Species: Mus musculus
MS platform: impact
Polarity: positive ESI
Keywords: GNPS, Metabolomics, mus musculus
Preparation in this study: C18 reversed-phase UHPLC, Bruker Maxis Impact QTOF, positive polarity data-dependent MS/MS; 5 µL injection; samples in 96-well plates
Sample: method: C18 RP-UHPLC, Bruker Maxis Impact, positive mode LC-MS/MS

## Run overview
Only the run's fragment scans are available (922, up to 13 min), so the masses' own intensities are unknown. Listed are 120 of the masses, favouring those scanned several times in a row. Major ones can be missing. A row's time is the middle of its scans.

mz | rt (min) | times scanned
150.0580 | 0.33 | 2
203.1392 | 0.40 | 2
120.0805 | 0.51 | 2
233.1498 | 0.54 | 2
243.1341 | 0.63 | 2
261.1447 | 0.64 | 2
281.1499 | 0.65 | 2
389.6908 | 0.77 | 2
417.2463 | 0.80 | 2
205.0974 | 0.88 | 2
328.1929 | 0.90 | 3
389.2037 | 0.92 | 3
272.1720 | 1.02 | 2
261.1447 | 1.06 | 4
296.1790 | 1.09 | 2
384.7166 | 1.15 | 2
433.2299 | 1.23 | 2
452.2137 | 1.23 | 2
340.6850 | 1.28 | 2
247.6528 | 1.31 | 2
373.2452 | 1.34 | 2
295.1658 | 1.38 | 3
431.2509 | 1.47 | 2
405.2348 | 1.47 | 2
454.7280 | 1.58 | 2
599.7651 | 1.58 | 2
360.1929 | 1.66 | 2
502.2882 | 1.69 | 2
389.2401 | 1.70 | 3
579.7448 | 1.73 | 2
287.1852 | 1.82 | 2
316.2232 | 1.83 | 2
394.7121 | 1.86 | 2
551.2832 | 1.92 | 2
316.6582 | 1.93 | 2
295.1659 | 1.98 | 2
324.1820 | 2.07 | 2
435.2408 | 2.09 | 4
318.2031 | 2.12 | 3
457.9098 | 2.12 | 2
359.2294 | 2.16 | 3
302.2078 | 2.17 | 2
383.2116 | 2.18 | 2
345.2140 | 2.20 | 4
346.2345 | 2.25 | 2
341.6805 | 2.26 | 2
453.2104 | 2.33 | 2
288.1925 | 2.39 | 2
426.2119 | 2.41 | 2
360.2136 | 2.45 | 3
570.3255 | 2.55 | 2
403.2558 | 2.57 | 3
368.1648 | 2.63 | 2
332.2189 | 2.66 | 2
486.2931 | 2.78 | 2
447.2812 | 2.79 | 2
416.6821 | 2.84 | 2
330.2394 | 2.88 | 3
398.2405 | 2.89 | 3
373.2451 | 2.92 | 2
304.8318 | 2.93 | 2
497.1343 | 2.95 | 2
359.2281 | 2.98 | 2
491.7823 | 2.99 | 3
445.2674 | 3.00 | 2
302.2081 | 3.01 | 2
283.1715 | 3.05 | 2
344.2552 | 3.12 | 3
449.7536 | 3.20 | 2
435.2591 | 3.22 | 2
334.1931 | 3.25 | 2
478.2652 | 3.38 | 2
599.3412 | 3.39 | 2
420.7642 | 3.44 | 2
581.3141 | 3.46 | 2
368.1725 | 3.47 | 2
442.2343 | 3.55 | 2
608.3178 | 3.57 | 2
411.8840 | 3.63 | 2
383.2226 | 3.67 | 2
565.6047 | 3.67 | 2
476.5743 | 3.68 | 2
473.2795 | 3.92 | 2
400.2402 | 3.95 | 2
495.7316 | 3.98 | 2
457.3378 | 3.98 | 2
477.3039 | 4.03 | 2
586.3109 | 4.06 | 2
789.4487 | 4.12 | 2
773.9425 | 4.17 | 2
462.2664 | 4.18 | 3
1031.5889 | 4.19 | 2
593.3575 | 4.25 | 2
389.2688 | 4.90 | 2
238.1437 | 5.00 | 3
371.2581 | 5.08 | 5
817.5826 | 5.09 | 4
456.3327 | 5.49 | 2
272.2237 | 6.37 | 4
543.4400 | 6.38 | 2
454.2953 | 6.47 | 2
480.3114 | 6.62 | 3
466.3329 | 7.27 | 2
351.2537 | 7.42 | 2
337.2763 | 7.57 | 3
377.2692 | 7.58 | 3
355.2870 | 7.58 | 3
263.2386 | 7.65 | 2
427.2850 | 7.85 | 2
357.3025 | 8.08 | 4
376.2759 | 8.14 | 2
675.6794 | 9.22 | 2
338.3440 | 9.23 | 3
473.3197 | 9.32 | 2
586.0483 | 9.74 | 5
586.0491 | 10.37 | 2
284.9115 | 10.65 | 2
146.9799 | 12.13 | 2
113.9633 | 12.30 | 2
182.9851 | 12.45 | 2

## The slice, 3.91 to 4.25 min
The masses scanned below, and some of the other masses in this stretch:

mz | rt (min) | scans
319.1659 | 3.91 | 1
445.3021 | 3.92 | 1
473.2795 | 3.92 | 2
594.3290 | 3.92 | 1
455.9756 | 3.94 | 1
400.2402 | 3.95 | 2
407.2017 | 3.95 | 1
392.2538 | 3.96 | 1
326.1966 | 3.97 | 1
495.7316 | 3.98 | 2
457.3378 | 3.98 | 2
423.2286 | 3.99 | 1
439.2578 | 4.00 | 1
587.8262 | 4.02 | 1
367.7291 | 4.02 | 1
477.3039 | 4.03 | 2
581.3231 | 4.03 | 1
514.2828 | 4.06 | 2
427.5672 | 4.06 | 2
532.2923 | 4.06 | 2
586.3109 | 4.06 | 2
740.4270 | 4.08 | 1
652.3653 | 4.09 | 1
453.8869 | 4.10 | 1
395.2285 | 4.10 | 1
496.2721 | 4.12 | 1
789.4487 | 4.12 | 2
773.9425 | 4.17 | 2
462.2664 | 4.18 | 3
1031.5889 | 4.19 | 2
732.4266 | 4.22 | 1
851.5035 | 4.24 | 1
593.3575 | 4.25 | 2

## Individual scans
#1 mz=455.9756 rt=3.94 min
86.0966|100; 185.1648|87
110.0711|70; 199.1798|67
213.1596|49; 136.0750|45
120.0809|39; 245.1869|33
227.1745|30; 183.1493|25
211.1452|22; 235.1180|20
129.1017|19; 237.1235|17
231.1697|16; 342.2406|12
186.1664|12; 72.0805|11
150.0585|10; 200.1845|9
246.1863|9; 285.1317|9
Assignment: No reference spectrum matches. No confident formula. Low-mass fragments fit 86.0966 C5H12N+, 72.0805 C4H10N+.

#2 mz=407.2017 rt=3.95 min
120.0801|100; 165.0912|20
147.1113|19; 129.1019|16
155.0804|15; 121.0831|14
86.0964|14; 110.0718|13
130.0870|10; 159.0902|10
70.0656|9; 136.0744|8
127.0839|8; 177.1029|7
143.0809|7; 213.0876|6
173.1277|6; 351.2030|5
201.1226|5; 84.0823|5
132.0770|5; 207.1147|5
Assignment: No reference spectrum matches. Candidate ion formulas, none certain: C17H31N2O9+ 0.11. Low-mass fragments fit 86.0964 C5H12N+, 84.0823 C5H10N+, 70.0656 C4H8N+.

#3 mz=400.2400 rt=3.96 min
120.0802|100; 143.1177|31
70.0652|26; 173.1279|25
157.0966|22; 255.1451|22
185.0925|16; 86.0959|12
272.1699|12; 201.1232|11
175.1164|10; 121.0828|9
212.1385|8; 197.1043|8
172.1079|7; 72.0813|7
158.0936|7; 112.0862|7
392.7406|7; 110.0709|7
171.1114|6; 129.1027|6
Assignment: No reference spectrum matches. No confident formula. Low-mass fragments fit 86.0959 C5H12N+, 72.0813 C4H10N+, 70.0652 C4H8N+.

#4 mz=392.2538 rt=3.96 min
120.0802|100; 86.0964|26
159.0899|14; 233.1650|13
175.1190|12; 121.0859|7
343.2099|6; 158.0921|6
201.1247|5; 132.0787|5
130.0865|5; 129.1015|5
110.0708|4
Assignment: [M+H]+ of C21H33N3O4; a weak lead is Phe-Leu-Ile, CCC(C)C(NC(=O)C(CC(C)C)NC(=O)C(N)Cc1ccccc1)C(=O)O or something close to it. Estimated probability 0.52.

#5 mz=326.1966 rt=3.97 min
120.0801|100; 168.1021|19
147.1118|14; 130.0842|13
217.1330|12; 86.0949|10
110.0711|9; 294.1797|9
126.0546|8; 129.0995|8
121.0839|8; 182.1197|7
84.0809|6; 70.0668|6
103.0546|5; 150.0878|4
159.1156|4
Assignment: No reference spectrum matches. No confident formula. Low-mass fragments fit 86.0949 C5H12N+, 84.0809 C5H10N+, 70.0668 C4H8N+.

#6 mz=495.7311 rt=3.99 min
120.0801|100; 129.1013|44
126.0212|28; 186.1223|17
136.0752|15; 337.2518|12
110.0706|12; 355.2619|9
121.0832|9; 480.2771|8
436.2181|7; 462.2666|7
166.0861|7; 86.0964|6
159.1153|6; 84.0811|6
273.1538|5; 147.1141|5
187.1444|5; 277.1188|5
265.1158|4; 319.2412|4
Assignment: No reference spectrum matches. No confident formula. Low-mass fragments fit 86.0964 C5H12N+, 84.0811 C5H10N+.

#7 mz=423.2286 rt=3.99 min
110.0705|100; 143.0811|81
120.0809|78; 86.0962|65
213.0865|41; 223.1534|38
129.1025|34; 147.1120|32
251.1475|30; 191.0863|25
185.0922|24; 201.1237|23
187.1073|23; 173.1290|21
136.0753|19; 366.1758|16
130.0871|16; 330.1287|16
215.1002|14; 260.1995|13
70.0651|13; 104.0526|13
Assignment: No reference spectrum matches. No confident formula. Low-mass fragments fit 86.0962 C5H12N+, 70.0651 C4H8N+.

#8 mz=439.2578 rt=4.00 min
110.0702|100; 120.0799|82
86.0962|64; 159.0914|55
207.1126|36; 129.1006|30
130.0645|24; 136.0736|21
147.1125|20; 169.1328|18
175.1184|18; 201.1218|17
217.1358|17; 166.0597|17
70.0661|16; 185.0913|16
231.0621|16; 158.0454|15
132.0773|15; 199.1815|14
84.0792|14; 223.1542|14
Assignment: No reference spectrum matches. No confident formula. Low-mass fragments fit 86.0962 C5H12N+, 84.0792 C5H10N+, 70.0661 C4H8N+.

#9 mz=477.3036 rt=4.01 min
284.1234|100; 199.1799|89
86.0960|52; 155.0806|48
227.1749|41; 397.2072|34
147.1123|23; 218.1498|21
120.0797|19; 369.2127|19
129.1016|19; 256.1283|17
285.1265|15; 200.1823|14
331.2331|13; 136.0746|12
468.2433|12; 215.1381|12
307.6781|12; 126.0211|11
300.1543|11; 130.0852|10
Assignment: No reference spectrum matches. No confident formula. Low-mass fragments fit 86.0960 C5H12N+.

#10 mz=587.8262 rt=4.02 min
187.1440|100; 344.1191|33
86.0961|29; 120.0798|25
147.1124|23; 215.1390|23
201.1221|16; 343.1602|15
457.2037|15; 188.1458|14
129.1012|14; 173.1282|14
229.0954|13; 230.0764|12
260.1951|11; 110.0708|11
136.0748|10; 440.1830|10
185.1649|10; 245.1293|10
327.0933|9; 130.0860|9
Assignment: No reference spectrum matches. No confident formula. Low-mass fragments fit 86.0961 C5H12N+.

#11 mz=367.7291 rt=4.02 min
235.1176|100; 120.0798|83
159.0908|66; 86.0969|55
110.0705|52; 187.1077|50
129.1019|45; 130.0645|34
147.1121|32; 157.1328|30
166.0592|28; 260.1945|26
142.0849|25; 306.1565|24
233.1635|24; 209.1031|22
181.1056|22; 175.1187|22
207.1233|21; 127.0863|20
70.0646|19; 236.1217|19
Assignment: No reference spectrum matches. No confident formula. Low-mass fragments fit 86.0969 C5H12N+, 70.0646 C4H8N+.

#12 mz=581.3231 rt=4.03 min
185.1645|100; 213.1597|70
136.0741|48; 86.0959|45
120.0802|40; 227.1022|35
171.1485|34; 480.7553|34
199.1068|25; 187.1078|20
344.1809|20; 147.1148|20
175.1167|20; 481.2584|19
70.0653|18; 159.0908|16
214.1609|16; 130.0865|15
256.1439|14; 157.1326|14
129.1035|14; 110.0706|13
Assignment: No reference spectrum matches. No confident formula. Low-mass fragments fit 86.0959 C5H12N+, 70.0653 C4H8N+.

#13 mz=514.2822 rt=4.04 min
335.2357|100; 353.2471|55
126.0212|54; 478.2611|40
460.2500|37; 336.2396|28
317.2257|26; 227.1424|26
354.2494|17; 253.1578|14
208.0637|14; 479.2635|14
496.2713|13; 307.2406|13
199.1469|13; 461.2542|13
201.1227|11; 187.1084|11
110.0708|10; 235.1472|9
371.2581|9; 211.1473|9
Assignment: Peaks explained: 478.2611 C26H40NO5S+, 460.2500 C26H38NO4S+, 335.2357 C24H31O+, 126.0212 C2H8NO3S+. Tentatively 7-oxo-taurodeoxycholate, CC(CCC(=O)NCCS(=O)(=O)O)C1CCC2C3C(=O)CC4CC(O)CCC4(C)C3CC(O)C12C (C26H43NO7S, [M+H]+). Estimated probability 0.70.
Possible structures for C26H43NO7S [M+H]+ (probability): 7-oxo-taurodeoxycholate, CC(CCC(=O)NCCS(=O)(=O)O)C1CCC2C3C(=O)CC4CC(O)CCC4(C)C3CC(O)C12C, p=0.70; not listed, p=0.30

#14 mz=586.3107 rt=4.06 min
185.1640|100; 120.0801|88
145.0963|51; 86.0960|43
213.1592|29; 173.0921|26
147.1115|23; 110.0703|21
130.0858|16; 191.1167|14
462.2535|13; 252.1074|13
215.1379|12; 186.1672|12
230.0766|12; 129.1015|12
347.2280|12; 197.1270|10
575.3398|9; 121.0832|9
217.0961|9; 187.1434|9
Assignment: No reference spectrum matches. No confident formula. Low-mass fragments fit 86.0960 C5H12N+.

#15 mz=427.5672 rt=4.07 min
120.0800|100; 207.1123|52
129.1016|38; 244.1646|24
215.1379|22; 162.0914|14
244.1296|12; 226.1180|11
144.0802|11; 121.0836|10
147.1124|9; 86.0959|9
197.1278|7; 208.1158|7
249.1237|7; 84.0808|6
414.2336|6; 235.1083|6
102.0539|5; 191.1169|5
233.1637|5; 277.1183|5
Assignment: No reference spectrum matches. No confident formula. Low-mass fragments fit 102.0539 C4H8NO2+, 86.0959 C5H12N+, 84.0808 C5H10N+.

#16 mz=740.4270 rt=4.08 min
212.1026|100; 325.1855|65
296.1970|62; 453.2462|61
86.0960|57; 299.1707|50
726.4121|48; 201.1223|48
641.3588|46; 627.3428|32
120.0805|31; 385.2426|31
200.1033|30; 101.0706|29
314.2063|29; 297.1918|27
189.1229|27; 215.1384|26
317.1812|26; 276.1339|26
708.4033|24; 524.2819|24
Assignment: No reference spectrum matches. No confident formula. Neutral losses: CH4O to 708.4033. Low-mass fragments fit 101.0706 C4H9N2O+, 86.0960 C5H12N+.

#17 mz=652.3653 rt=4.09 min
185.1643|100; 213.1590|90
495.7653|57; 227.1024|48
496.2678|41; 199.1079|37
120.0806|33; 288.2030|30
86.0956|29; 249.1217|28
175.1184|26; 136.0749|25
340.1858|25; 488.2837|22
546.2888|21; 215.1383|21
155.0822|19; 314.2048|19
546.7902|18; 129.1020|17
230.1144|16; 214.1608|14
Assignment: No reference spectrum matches. No confident formula. Low-mass fragments fit 86.0956 C5H12N+.

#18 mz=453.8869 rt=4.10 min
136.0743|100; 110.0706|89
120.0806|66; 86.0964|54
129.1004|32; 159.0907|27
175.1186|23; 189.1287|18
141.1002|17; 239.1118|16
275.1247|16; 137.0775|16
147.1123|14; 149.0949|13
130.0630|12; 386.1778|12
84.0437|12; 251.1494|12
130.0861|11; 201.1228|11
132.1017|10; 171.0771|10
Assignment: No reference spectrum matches. No confident formula. Low-mass fragments fit 86.0964 C5H12N+.

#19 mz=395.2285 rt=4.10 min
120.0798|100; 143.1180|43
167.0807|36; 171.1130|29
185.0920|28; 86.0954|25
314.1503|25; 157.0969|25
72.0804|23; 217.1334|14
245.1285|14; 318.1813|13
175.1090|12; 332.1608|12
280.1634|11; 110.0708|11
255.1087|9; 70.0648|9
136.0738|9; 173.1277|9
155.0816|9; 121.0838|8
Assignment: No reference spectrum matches. No confident formula. Low-mass fragments fit 86.0954 C5H12N+, 72.0804 C4H10N+, 70.0648 C4H8N+.

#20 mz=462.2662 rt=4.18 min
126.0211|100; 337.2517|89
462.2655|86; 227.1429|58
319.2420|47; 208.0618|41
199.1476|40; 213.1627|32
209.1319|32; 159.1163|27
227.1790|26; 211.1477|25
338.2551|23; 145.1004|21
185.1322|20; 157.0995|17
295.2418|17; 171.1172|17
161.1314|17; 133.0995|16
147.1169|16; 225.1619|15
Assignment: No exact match. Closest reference: Taurodeoxycholic acid, CC(CCC(=O)NCCS(=O)(=O)O)C1CCC2C3CCC4CC(O)CCC4(C)C3CC(O)C12C ([M+H-2H2O]+ 464.2829), shifted by -2.0157 (-H2). 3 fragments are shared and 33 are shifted. That gives C26H40NO4S+. Treat the relationship as a lead only.

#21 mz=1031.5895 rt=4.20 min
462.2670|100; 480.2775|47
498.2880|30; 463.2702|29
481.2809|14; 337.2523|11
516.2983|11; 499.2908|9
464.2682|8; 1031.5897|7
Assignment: Ion formula C52H91N2O14S2+; adduct and structure open. Estimated probability 1.00.

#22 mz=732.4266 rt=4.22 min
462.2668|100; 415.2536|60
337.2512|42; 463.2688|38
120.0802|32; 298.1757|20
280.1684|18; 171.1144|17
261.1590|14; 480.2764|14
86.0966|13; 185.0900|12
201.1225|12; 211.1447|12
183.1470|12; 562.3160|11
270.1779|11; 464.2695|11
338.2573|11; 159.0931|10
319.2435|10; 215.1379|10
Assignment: Ion formula probably C36H58N7O9+. A better scan would help confirm this. Estimated probability 0.73.

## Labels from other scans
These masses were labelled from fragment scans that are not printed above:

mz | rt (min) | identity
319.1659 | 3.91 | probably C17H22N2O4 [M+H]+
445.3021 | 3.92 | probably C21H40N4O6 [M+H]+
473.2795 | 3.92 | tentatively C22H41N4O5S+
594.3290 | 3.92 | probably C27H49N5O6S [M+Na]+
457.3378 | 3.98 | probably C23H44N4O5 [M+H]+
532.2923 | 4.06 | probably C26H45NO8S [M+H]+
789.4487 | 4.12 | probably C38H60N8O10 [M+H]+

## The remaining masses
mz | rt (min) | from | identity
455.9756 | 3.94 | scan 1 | unlabelled
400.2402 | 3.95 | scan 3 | unlabelled
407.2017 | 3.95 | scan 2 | unlabelled
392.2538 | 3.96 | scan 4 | tentatively Phe-Leu-Ile or an isomer, C21H33N3O4 [M+H]+
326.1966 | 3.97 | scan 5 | unlabelled
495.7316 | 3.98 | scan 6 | unlabelled
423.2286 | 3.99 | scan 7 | unlabelled
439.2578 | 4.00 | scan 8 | unlabelled
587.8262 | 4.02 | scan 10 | unlabelled
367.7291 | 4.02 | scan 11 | unlabelled
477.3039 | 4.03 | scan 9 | unlabelled
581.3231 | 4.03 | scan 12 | unlabelled
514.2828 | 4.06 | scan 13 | tentatively 7-oxo-taurodeoxycholate, C26H43NO7S [M+H]+
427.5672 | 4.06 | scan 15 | unlabelled
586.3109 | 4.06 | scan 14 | unlabelled
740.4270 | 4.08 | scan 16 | unlabelled
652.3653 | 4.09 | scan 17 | unlabelled
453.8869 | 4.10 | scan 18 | unlabelled
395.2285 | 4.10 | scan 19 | unlabelled
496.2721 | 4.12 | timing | probably [M+H-H2O]+ of the molecule that gives 514.2828 (tentatively 7-oxo-taurodeoxycholate)
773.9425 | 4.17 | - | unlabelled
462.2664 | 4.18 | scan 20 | C26H40NO4S+
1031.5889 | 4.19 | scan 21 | C52H91N2O14S2+
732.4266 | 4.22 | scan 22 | tentatively C36H58N7O9+
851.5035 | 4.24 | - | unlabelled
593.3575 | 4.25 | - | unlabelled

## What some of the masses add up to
- At 4.06 min, 2 masses probably come from one molecule, tentatively 7-oxo-taurodeoxycholate (C26H43NO7S): 514.2828 [M+H]+ and 496.2721 [M+H-H2O]+.